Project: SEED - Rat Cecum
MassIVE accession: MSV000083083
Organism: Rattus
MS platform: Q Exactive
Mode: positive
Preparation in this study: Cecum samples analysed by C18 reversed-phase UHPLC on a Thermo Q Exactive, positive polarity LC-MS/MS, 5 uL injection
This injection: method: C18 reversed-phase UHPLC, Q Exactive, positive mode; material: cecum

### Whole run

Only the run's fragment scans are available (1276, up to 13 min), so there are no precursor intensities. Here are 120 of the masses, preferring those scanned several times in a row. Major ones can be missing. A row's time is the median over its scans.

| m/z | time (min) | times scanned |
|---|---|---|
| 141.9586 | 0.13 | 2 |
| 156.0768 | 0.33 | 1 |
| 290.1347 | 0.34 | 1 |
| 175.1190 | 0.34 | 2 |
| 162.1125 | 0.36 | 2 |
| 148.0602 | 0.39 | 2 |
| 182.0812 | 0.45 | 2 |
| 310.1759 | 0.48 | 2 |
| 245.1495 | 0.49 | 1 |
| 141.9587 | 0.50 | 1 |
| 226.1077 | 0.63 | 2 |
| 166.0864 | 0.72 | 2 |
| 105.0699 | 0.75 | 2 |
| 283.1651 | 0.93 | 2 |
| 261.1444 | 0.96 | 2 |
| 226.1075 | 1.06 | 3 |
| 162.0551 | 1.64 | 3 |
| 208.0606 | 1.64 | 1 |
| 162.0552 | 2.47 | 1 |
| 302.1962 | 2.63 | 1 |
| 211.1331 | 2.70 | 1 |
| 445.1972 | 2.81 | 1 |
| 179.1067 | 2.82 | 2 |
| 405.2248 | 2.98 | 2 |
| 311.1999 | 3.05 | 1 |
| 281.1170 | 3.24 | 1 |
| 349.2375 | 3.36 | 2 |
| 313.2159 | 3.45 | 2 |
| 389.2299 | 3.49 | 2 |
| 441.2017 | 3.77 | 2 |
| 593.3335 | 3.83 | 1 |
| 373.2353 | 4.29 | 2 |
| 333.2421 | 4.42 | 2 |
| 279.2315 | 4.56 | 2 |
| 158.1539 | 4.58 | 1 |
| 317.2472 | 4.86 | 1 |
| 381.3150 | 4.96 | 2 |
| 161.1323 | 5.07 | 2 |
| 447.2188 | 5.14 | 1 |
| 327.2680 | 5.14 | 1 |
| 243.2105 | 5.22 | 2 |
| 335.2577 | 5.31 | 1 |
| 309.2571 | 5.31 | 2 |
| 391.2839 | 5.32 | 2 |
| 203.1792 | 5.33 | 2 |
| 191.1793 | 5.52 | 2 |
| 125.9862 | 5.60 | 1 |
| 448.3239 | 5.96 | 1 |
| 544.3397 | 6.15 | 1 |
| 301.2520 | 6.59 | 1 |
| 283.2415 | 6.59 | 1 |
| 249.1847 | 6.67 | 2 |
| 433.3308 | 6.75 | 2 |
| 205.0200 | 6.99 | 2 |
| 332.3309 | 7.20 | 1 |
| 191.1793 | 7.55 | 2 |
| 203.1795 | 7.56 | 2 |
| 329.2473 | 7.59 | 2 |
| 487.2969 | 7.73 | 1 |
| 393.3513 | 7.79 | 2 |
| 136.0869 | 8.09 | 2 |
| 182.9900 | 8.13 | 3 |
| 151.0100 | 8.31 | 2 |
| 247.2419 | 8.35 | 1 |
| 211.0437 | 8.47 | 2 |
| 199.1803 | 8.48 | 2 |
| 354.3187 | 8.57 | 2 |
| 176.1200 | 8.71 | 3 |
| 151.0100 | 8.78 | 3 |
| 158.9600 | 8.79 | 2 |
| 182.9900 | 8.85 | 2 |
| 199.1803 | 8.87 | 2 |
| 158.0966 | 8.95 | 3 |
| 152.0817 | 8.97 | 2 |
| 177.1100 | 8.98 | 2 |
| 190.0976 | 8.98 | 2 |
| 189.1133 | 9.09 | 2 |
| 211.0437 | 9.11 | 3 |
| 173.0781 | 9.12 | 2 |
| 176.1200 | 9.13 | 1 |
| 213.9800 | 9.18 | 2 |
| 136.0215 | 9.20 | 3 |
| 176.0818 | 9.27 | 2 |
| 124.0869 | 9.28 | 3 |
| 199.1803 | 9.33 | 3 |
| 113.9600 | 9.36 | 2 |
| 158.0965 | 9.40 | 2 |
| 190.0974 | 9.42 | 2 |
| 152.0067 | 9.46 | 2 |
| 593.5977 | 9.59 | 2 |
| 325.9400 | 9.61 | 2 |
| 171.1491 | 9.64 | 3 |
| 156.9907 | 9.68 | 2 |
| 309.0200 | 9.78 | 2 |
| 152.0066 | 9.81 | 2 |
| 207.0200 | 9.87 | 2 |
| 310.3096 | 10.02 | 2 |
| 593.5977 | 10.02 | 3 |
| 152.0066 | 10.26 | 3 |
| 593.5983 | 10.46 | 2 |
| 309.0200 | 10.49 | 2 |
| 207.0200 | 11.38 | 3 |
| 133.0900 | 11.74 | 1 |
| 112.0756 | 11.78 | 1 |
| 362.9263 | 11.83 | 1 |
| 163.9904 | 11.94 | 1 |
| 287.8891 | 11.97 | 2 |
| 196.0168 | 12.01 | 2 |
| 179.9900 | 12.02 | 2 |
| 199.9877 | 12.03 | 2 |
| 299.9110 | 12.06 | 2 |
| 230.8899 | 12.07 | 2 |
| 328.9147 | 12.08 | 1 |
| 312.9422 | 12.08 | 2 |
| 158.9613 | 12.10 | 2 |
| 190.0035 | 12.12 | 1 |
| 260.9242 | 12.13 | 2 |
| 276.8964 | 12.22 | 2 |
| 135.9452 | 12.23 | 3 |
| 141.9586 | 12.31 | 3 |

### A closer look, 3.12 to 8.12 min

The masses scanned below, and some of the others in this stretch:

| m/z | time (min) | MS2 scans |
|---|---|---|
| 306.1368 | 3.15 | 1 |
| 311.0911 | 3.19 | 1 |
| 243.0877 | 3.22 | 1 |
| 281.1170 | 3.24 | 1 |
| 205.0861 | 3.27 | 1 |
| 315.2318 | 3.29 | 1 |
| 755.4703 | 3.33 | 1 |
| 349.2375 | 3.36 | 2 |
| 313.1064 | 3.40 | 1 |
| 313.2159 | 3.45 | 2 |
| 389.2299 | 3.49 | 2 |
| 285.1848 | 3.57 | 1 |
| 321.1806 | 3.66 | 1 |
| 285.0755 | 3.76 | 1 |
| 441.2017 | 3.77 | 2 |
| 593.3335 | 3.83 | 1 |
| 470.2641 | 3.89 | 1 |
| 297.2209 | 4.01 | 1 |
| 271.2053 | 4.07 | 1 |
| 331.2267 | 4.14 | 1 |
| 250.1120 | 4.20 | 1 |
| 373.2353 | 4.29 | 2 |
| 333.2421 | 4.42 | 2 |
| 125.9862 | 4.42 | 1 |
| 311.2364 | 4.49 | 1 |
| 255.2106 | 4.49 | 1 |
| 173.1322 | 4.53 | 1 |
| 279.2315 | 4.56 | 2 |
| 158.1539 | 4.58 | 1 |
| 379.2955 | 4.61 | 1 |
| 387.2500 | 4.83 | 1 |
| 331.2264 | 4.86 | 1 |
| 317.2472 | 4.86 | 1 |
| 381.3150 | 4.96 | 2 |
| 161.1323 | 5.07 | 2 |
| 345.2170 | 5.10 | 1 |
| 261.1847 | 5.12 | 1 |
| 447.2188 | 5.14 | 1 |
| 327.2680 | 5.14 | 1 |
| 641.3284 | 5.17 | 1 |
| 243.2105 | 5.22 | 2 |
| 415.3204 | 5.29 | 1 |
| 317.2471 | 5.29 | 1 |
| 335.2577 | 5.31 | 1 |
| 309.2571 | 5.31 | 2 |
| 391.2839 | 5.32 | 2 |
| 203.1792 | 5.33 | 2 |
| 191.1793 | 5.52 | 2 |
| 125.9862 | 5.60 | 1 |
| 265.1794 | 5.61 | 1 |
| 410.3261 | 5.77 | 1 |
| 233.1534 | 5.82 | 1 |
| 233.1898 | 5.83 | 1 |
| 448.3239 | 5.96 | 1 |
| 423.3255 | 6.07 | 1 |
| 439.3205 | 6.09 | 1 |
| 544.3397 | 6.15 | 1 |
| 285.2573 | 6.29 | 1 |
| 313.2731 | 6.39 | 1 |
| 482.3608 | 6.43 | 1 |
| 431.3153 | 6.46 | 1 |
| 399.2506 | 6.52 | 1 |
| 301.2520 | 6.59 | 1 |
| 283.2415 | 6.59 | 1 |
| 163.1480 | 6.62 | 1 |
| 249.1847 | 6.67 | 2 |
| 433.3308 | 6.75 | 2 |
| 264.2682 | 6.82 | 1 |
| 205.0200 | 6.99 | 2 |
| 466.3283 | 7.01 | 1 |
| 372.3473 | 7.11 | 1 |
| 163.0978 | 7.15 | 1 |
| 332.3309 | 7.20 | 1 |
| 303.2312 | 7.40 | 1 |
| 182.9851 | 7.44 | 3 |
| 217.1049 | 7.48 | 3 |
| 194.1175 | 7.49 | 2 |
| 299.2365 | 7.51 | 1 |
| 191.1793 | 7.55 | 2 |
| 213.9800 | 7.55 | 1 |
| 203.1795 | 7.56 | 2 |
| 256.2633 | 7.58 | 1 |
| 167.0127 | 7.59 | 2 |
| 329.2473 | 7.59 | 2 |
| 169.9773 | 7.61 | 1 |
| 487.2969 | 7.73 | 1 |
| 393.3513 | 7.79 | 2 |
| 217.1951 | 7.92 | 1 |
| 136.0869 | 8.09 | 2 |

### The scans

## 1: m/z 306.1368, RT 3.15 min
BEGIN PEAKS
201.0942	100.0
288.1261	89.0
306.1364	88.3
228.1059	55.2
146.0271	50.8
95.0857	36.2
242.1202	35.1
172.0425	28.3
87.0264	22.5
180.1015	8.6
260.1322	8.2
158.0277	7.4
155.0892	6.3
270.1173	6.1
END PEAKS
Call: C13H24NO5S+; most likely C13H23NO5S as [M+H]+. No structure assigned. (p = 0.99). Class: Carboxylic acids and derivatives.
Peak formulas, by exact mass: m/z 306.1364 precursor | m/z 288.1261 C13H22NO4S+ (loss of H2O) | m/z 260.1322 C12H22NO3S+ (loss of CH2O2) | m/z 242.1202 C12H20NO2S+ (loss of CH2O2 + H2O) | m/z 228.1059 C11H18NO2S+ (loss of C2H6O3) | m/z 201.0942 C10H17O2S+ | m/z 180.1015 C10H14NO2+ | m/z 172.0425 C7H10NO2S+ | m/z 158.0277 C6H8NO2S+ | m/z 155.0892 C9H15S+ | m/z 146.0271 C5H8NO2S+ | m/z 95.0857 C7H11+ | m/z 87.0264 C4H7S+

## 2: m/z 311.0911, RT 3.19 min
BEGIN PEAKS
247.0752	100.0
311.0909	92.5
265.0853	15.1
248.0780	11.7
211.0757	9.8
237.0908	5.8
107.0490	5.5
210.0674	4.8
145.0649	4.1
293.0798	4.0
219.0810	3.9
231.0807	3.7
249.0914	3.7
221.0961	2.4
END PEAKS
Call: Composition C18H15O5+; not identified further. (p = 1.00).
Peak formulas, by exact mass: m/z 311.0909 precursor | m/z 293.0798 C18H13O4+ (loss of H2O) | m/z 265.0853 C17H13O3+ (loss of CH2O2) | m/z 247.0752 C17H11O2+ (loss of CH2O2 + H2O) | m/z 237.0908 C16H13O2+ (loss of C2H2O3) | m/z 211.0757 C14H11O2+ | m/z 145.0649 C10H9O+ | m/z 107.0490 C7H7O+

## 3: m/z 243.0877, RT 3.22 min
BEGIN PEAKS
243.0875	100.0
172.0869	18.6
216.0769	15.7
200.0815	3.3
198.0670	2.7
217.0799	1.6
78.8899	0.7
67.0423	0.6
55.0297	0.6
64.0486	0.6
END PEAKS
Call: Best structure, with high confidence: lumichrome, Cc1cc2nc3[nH]c(=O)[nH]c(=O)c3nc2cc1C (C12H10N4O2, [M+H]+). (p = 0.94). Class: Pteridines and derivatives.
Peak formulas, by exact mass: m/z 243.0875 precursor | m/z 216.0769 C11H10N3O2+ (loss of HCN) | m/z 200.0815 C11H10N3O+ (loss of HNCO) | m/z 198.0670 C11H8N3O+ (loss of CH3NO) | m/z 172.0869 C10H10N3+ (loss of C2HNO2)
Ranked candidates for C12H10N4O2 [M+H]+: 94% lumichrome, Cc1cc2nc3[nH]c(=O)[nH]c(=O)c3nc2cc1C | 6% something else

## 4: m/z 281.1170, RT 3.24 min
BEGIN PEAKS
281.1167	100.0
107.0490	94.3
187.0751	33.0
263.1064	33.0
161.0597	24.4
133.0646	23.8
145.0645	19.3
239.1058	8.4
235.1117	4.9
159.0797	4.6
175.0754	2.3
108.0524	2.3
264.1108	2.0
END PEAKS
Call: Composition C18H17O3+; not identified further. (p = 1.00).
Peak formulas, by exact mass: m/z 281.1167 precursor | m/z 263.1064 C18H15O2+ (loss of H2O) | m/z 239.1058 C16H15O2+ (loss of C2H2O) | m/z 235.1117 C17H15O+ (loss of CH2O2) | m/z 187.0751 C12H11O2+ (loss of C6H6O) | m/z 161.0597 C10H9O2+ | m/z 159.0797 C11H11O+ | m/z 145.0645 C10H9O+ | m/z 133.0646 C9H9O+ | m/z 107.0490 C7H7O+

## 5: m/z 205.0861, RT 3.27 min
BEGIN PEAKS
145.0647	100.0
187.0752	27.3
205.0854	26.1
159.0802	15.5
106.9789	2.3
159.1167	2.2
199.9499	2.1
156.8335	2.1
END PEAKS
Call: Composition C12H13O3+; not identified further. (p = 1.00).
Peak formulas, by exact mass: m/z 205.0854 precursor | m/z 187.0752 C12H11O2+ (loss of H2O) | m/z 159.0802 C11H11O+ (loss of CH2O2) | m/z 145.0647 C10H9O+ (loss of C2H4O2)

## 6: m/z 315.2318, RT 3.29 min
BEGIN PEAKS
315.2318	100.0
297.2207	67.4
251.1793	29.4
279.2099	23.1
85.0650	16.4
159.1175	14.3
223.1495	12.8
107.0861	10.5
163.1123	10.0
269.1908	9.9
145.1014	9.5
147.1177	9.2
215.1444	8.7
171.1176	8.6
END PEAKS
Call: Composition C21H31O2+; not identified further. (p = 1.00). Class: Steroids and steroid derivatives.
Peak formulas, by exact mass: m/z 315.2318 precursor | m/z 297.2207 C21H29O+ (loss of H2O) | m/z 279.2099 C21H27+ (loss of 2 H2O) | m/z 269.1908 C19H25O+ (loss of C2H6O) | m/z 251.1793 C19H23+ | m/z 171.1176 C13H15+ | m/z 163.1123 C11H15O+ | m/z 159.1175 C12H15+ | m/z 147.1177 C11H15+ | m/z 145.1014 C11H13+ | m/z 107.0861 C8H11+ | m/z 85.0650 C5H9O+
Ranked candidates: 23% 7-Dehydropregnenolone, CC(=O)C1CCC2C3=CC=C4CC(O)CCC4(C)C3CCC12C as [M+H]+ | 14% Alfaxalone, CC(=O)C1CCC2C3CCC4CC(O)CCC4(C)C3C(=O)CC12C as [M+H-H2O]+ | 3% 7alpha-hydroxypregnenolone, CC(=O)C1CCC2C3C(O)C=C4CC(O)CCC4(C)C3CCC12C as [M+H-H2O]+ | 60% something else

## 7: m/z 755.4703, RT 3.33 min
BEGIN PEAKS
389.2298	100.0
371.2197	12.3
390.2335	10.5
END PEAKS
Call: Composition C42H68NaO10+; not identified further. (p = 0.95). Class: Fatty Acyls.
Peak formulas, by exact mass: m/z 389.2298 C21H34NaO5+ | m/z 371.2197 C21H32NaO4+

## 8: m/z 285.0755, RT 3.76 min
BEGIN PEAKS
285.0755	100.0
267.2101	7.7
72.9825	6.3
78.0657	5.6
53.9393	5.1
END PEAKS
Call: Composition C16H13O5+; not identified further. A better scan would help confirm this.

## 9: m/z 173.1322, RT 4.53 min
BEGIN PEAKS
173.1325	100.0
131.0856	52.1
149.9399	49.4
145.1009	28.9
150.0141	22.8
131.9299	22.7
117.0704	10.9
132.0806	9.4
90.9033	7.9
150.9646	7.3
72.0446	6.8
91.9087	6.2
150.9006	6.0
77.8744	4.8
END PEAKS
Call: Composition C13H17+; not identified further.

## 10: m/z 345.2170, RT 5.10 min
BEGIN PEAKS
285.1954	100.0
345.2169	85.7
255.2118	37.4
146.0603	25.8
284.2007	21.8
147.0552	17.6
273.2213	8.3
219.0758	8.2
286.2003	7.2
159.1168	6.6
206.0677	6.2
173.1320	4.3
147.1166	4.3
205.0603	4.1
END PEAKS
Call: C20H29N2O3+; most likely C20H28N2O3 as [M+H]+. No structure assigned. A better scan would help confirm this. (p = 0.79).
Peak formulas, by exact mass: m/z 345.2169 precursor | m/z 285.1954 C18H25N2O+ (loss of C2H4O2) | m/z 284.2007 C19H26NO+ (loss of CH3NO2) | m/z 273.2213 C19H29O+ (loss of CN2O2) | m/z 255.2118 C19H27+ (loss of CH2N2O3) | m/z 219.0758 C11H11N2O3+ | m/z 205.0603 C10H9N2O3+ | m/z 173.1320 C13H17+ | m/z 159.1168 C12H15+ | m/z 147.1166 C11H15+ | m/z 147.0552 C8H7N2O+ | m/z 146.0603 C9H8NO+

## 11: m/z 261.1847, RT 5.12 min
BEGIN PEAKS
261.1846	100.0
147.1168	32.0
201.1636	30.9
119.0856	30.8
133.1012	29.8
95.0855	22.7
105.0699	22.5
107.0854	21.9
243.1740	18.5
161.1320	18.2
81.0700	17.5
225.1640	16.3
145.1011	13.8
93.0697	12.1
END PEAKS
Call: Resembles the [M+H-H2O]+ spectrum of Walleminone (C=C1CC(O)C(O)C(C)C(=O)CC2C1CC2(C)C, m/z 235.1693); the precursor differs by +C2H2. Ion formula C17H25O2+. Reads as C2H2 more (two carbons and a double bond). The link is tentative.
Peak formulas, by exact mass: m/z 261.1846 precursor | m/z 243.1740 C17H23O+ (loss of H2O) | m/z 225.1640 C17H21+ (loss of 2 H2O) | m/z 201.1636 C15H21+ (loss of C2H4O2) | m/z 161.1320 C12H17+ | m/z 147.1168 C11H15+ | m/z 145.1011 C11H13+ | m/z 133.1012 C10H13+ | m/z 119.0856 C9H11+ | m/z 107.0854 C8H11+ | m/z 105.0699 C8H9+ | m/z 95.0855 C7H11+ | m/z 93.0697 C7H9+ | m/z 81.0700 C6H9+

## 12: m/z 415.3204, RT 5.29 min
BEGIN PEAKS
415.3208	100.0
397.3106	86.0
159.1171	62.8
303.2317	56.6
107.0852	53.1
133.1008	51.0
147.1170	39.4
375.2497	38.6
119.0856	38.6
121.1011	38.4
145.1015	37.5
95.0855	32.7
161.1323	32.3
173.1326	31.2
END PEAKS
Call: Level 3: related to the [M+H-2H2O]+ ion of Latimerol, CC(CCCC(CO)CO)C1CCC2C3C(O)CC4CC(O)CCC4(C)C3CC(O)C12C, with -H2 (-2.0157 Da). Ion formula C27H43O3+. The formula is firmer than the structure.
Peak formulas, by exact mass: m/z 415.3208 precursor | m/z 397.3106 C27H41O2+ (loss of H2O) | m/z 303.2317 C20H31O2+ | m/z 173.1326 C13H17+ | m/z 161.1323 C12H17+ | m/z 159.1171 C12H15+ | m/z 147.1170 C11H15+ | m/z 145.1015 C11H13+ | m/z 133.1008 C10H13+ | m/z 121.1011 C9H13+ | m/z 119.0856 C9H11+ | m/z 107.0852 C8H11+ | m/z 95.0855 C7H11+

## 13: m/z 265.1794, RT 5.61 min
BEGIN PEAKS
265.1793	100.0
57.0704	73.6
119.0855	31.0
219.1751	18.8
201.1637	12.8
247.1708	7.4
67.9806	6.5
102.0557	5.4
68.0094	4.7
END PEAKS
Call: Composition C16H25O3+; not identified further. (p = 0.99).
Peak formulas, by exact mass: m/z 265.1793 precursor | m/z 219.1751 C15H23O+ (loss of CH2O2) | m/z 201.1637 C15H21+ (loss of CH2O2 + H2O) | m/z 119.0855 C9H11+ | m/z 57.0704 C4H9+

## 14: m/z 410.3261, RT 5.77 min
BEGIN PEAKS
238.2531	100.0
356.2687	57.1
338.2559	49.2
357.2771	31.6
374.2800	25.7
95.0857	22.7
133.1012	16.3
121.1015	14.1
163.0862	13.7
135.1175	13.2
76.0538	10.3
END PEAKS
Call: Composition C24H44NO4+; not identified further. (p = 0.95). Class: Steroids and steroid derivatives.
Peak formulas, by exact mass: m/z 374.2800 C24H38O3+• | m/z 238.2531 C16H32N+ | m/z 135.1175 C10H15+ | m/z 133.1012 C10H13+ | m/z 121.1015 C9H13+ | m/z 95.0857 C7H11+
Ranked candidates for C24H40O4 [M+NH4]+: 18% Hyodeoxycholic acid, CC(CCC(=O)O)C1CCC2C3CC(O)C4CC(O)CCC4(C)C3CCC12C | 6% 1beta,3alpha-Dihydroxy-5beta-cholan-24-oic Acid, CC(CCC(=O)O)C1CCC2C3CCC4CC(O)CC(O)C4(C)C3CCC12C | 5% 11beta,12beta-Dihydroxy-5beta-cholan-24-oic Acid, CC(CCC(=O)O)C1CCC2C3CCC4CCCCC4(C)C3C(O)C(O)C12C | 5% Isodeoxycholic acid, CC(CCC(=O)O)C1CCC2C3C(O)CC4CCCCC4(C)C3CC(O)C12C | 5% ChenoDeoxyCholic acid, CC(CCC(=O)O)C1CCC2C3C(O)CC4CC(O)CCC4(C)C3CCC12C | 61% something else

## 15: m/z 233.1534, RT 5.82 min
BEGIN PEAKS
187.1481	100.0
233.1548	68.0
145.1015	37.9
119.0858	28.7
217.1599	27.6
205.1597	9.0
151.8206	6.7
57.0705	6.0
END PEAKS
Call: Composition C15H21O2+; not identified further. (p = 1.00).
Peak formulas, by exact mass: m/z 233.1548 precursor | m/z 205.1597 C14H21O+ (loss of CO) | m/z 187.1481 C14H19+ (loss of CH2O2) | m/z 145.1015 C11H13+ (loss of C4H8O2) | m/z 119.0858 C9H11+ | m/z 57.0705 C4H9+

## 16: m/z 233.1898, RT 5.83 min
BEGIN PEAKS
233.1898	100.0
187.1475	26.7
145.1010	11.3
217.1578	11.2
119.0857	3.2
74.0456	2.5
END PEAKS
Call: Composition C16H25O+; not identified further. (p = 0.99).
Peak formulas, by exact mass: m/z 233.1898 precursor | m/z 217.1578 C15H21O+ (loss of CH4) | m/z 187.1475 C14H19+ (loss of C2H6O) | m/z 145.1010 C11H13+ (loss of C5H12O) | m/z 119.0857 C9H11+

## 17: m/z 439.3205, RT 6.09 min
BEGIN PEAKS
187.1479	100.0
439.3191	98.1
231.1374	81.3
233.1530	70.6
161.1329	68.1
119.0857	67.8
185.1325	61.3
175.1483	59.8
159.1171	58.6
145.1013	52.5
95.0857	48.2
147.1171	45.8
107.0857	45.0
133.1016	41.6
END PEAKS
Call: Composition C29H43O3+; not identified further. (p = 1.00).
Peak formulas, by exact mass: m/z 439.3191 precursor | m/z 233.1530 C15H21O2+ | m/z 231.1374 C15H19O2+ | m/z 187.1479 C14H19+ | m/z 185.1325 C14H17+ | m/z 175.1483 C13H19+ | m/z 161.1329 C12H17+ | m/z 159.1171 C12H15+ | m/z 147.1171 C11H15+ | m/z 145.1013 C11H13+ | m/z 133.1016 C10H13+ | m/z 119.0857 C9H11+ | m/z 107.0857 C8H11+ | m/z 95.0857 C7H11+

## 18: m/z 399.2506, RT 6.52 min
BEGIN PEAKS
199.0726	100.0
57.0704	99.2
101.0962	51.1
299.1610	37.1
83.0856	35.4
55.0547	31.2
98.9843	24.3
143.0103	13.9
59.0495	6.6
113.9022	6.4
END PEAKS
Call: Composition C18H40O7P+; not identified further. (p = 1.00). Class: Organic phosphoric acids and derivatives.
Peak formulas, by exact mass: m/z 299.1610 C12H28O6P+ | m/z 199.0726 C6H16O5P+ | m/z 143.0103 C2H8O5P+ | m/z 101.0962 C6H13O+ | m/z 98.9843 H4O4P+ | m/z 83.0856 C6H11+ | m/z 59.0495 C3H7O+ | m/z 57.0704 C4H9+ | m/z 55.0547 C4H7+

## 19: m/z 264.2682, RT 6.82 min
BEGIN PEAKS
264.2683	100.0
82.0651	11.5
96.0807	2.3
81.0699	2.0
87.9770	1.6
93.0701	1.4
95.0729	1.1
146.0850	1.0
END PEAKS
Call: Composition C18H34N+; not identified further. (p = 0.99).
Peak formulas, by exact mass: m/z 264.2683 precursor | m/z 96.0807 C6H10N+ | m/z 93.0701 C7H9+ | m/z 82.0651 C5H8N+ | m/z 81.0699 C6H9+

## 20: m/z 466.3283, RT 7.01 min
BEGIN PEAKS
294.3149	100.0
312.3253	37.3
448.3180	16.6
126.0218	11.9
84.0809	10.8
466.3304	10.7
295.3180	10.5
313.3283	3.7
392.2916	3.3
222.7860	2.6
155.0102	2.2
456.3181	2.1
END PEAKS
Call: C23H49NO6P+; most likely C23H48NO6P as [M+H]+. No structure assigned. (p = 0.98). Class: Glycerophospholipids.
Peak formulas, by exact mass: m/z 466.3304 precursor | m/z 448.3180 C23H47NO5P+ (loss of H2O) | m/z 312.3253 C20H42NO+ | m/z 294.3149 C20H40N+ | m/z 84.0809 C5H10N+
Ranked candidates for C23H48NO6P [M+H]+: 15% CCCCCCCCC=CCCCCCCCCNCCOP(=O)(O)OCC(O)CO (in silico) | 85% something else

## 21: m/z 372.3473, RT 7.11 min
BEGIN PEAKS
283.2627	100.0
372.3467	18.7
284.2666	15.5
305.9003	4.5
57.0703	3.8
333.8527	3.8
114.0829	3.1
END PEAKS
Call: Likely 2-hexadecanoyloxyethyl-(2-hydroxyethyl)-dimethylazanium, CCCCCCCCCCCCCCCC(=O)OCC[N+](C)(C)CCO or a close isomer (C22H46NO3, [M]+). (p = 0.79).
Peak formulas, by exact mass: m/z 372.3467 precursor | m/z 283.2627 C18H35O2+ (loss of C4H11NO)

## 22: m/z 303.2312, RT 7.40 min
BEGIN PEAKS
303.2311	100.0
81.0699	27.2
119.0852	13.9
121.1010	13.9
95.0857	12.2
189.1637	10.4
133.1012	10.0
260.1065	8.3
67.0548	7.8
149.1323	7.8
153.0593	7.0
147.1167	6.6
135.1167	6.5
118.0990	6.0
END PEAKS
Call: Composition C20H31O2+; not identified further. (p = 1.00).
Peak formulas, by exact mass: m/z 303.2311 precursor | m/z 189.1637 C14H21+ | m/z 149.1323 C11H17+ | m/z 147.1167 C11H15+ | m/z 135.1167 C10H15+ | m/z 133.1012 C10H13+ | m/z 121.1010 C9H13+ | m/z 119.0852 C9H11+ | m/z 95.0857 C7H11+ | m/z 81.0699 C6H9+ | m/z 67.0548 C5H7+

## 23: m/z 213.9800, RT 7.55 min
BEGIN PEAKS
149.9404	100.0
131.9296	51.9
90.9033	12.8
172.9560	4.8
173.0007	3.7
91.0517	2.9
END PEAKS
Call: Likely inorganic or metal-containing ion. (p = 0.80)

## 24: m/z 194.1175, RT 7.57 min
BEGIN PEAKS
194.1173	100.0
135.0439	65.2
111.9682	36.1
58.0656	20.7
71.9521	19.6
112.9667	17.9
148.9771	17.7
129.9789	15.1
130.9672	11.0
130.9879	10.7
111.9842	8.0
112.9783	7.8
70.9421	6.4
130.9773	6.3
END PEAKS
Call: C11H16NO2+; most likely C11H16NO2 as [M]+. No structure assigned.

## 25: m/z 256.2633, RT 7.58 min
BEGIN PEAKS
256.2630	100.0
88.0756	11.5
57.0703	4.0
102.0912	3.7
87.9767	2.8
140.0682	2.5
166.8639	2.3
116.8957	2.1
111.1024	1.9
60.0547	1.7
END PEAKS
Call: [M+H]+ of C16H33NO; a weak lead is 4-Dodecylmorpholine, CCCCCCCCCCCCN1CCOCC1 or something close to it. A better scan would help confirm this. (p = 0.54).
Peak formulas, by exact mass: m/z 256.2630 precursor | m/z 102.0912 C5H12NO+ | m/z 88.0756 C4H10NO+ | m/z 57.0703 C4H9+

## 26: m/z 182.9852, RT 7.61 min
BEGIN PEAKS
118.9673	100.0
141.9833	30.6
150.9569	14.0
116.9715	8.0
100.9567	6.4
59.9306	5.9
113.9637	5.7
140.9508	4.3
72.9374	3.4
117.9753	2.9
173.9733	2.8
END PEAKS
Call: Likely inorganic or metal-containing ion. (p = 0.80)

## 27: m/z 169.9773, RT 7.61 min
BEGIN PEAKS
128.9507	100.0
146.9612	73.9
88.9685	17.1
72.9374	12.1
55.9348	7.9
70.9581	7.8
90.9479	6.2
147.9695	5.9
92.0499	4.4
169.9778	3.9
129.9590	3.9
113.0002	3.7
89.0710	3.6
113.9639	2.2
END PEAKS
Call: Likely inorganic or metal-containing ion. (p = 0.80)

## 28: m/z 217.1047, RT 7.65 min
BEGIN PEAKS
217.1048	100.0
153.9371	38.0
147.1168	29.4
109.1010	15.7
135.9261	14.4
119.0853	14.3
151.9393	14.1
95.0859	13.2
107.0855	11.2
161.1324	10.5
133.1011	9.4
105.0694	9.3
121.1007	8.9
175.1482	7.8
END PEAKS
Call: Likely inorganic or metal-containing ion. A better scan would help confirm this. (p = 0.78)

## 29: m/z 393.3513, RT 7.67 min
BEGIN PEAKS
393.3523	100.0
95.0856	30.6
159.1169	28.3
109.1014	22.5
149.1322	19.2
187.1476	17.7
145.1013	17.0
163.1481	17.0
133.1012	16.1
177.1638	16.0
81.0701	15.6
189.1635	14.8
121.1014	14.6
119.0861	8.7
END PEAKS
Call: Best ion formula, uncertain: C29H45+. (p = 0.81).
Peak formulas, by exact mass: m/z 393.3523 precursor | m/z 189.1635 C14H21+ | m/z 187.1476 C14H19+ | m/z 177.1638 C13H21+ | m/z 163.1481 C12H19+ | m/z 159.1169 C12H15+ | m/z 149.1322 C11H17+ | m/z 145.1013 C11H13+ | m/z 133.1012 C10H13+ | m/z 121.1014 C9H13+ | m/z 119.0861 C9H11+ | m/z 109.1014 C8H13+ | m/z 95.0856 C7H11+ | m/z 81.0701 C6H9+
Ranked candidates for C29H44 [M+H]+: 12% Cc1ccc2c(c1C)CCC1C2(C)CCC2C3(C)CCCC(C)(C)C3CCC12C | 88% something else

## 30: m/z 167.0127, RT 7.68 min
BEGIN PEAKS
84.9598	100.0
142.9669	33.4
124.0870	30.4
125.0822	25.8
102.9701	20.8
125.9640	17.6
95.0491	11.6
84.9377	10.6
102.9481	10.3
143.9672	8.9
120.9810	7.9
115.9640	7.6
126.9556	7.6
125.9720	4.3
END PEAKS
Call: Likely inorganic or metal-containing ion. A better scan would help confirm this. (p = 0.78)

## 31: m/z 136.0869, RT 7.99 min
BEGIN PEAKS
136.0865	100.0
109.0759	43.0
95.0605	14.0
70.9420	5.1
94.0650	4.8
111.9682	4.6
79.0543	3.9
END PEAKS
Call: Composition C7H10N3+; not identified further. (p = 1.00).
Peak formulas, by exact mass: m/z 136.0865 precursor | m/z 109.0759 C6H9N2+ (loss of HCN) | m/z 95.0605 C5H7N2+ (loss of C2H3N) | m/z 94.0650 C6H8N+ (loss of CH2N2) | m/z 79.0543 C6H7+ (loss of CH3N3)

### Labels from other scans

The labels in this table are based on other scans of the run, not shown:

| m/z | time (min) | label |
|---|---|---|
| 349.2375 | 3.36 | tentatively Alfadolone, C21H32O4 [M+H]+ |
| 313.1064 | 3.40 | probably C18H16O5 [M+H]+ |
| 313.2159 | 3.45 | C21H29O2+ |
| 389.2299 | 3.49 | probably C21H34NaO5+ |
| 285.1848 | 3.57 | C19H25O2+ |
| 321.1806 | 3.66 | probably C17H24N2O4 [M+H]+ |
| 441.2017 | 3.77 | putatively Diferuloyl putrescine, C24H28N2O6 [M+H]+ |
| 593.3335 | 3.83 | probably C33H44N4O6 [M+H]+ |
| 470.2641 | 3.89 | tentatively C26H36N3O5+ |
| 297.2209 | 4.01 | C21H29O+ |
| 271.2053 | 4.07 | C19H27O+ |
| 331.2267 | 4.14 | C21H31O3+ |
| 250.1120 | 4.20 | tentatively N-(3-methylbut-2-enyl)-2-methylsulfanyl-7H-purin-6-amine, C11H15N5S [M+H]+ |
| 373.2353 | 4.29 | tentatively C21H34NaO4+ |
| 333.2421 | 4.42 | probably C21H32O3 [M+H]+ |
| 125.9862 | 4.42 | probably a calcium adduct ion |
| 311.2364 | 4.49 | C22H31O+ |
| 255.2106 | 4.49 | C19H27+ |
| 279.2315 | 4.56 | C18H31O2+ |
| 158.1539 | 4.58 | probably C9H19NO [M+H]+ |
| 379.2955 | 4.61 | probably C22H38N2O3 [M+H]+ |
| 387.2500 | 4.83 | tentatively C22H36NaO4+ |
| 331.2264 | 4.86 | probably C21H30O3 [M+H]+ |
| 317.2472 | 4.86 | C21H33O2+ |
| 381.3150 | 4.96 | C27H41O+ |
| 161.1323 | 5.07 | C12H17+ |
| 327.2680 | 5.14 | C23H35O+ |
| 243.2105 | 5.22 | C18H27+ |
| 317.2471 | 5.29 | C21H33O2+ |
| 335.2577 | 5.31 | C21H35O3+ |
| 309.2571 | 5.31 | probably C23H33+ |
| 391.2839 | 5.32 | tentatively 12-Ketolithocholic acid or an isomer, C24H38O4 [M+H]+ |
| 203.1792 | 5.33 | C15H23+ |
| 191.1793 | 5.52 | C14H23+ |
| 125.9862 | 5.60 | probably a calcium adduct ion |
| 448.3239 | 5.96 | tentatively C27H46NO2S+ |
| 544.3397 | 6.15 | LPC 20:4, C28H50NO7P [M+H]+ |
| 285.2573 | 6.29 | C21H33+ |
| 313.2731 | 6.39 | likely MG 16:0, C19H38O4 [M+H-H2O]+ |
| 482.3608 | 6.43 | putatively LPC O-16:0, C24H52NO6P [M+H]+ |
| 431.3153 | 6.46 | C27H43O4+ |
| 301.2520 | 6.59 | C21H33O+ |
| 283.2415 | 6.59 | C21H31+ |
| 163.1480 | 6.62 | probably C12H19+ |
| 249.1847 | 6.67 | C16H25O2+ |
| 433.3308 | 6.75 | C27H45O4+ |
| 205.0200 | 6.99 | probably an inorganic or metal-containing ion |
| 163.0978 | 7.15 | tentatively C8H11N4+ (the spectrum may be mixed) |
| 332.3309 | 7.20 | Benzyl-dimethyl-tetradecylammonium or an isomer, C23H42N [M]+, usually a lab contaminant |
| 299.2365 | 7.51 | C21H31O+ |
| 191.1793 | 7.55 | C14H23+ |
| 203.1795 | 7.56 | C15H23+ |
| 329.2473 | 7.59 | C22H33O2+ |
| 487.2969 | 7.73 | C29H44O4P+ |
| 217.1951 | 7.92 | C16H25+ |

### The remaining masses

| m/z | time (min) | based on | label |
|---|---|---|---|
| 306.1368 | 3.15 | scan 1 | probably C13H23NO5S [M+H]+ |
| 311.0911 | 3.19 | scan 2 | C18H15O5+ |
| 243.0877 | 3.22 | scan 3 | lumichrome, C12H10N4O2 [M+H]+ |
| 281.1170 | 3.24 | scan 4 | C18H17O3+ |
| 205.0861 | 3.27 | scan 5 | C12H13O3+ |
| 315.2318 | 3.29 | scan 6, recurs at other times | C21H31O2+ (perhaps background, or a peak's tail) |
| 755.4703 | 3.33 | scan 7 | C42H68NaO10+ |
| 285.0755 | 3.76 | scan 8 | probably C16H13O5+ |
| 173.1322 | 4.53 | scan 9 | probably C13H17+ |
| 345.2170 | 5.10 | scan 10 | probably C20H28N2O3 [M+H]+ |
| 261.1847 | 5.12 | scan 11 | C17H25O2+ |
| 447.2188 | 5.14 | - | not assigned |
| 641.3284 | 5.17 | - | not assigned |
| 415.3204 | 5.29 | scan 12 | C27H43O3+ |
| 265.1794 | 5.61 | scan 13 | C16H25O3+ |
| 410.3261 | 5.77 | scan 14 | C24H44NO4+ |
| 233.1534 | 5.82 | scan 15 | C15H21O2+ |
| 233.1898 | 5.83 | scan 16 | C16H25O+ |
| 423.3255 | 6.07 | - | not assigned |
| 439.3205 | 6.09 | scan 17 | C29H43O3+ |
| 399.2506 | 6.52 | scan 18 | C18H40O7P+ |
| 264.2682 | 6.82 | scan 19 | C18H34N+ |
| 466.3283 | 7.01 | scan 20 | probably C23H48NO6P [M+H]+ |
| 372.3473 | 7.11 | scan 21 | likely 2-hexadecanoyloxyethyl-(2-hydroxyethyl)-dimethylazanium or an isomer, C22H46NO3 [M]+ |
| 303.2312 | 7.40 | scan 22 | C20H31O2+ |
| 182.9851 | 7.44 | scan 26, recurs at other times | probably an inorganic or metal-containing ion (perhaps background, or a peak's tail) |
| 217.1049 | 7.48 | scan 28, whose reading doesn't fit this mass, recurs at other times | not assigned (perhaps background, or a peak's tail) |
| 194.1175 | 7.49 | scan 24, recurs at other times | probably C11H16NO2 [M]+ (perhaps background, or a peak's tail) |
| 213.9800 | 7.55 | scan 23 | probably an inorganic or metal-containing ion |
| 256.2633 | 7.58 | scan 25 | tentatively 4-Dodecylmorpholine or an isomer, C16H33NO [M+H]+, usually a lab contaminant |
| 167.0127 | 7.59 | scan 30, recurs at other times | probably an inorganic or metal-containing ion (perhaps background, or a peak's tail) |
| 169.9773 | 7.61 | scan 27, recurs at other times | probably an inorganic or metal-containing ion (perhaps background, or a peak's tail) |
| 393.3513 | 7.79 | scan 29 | tentatively C29H45+ |
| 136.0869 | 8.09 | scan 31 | C7H10N3+ |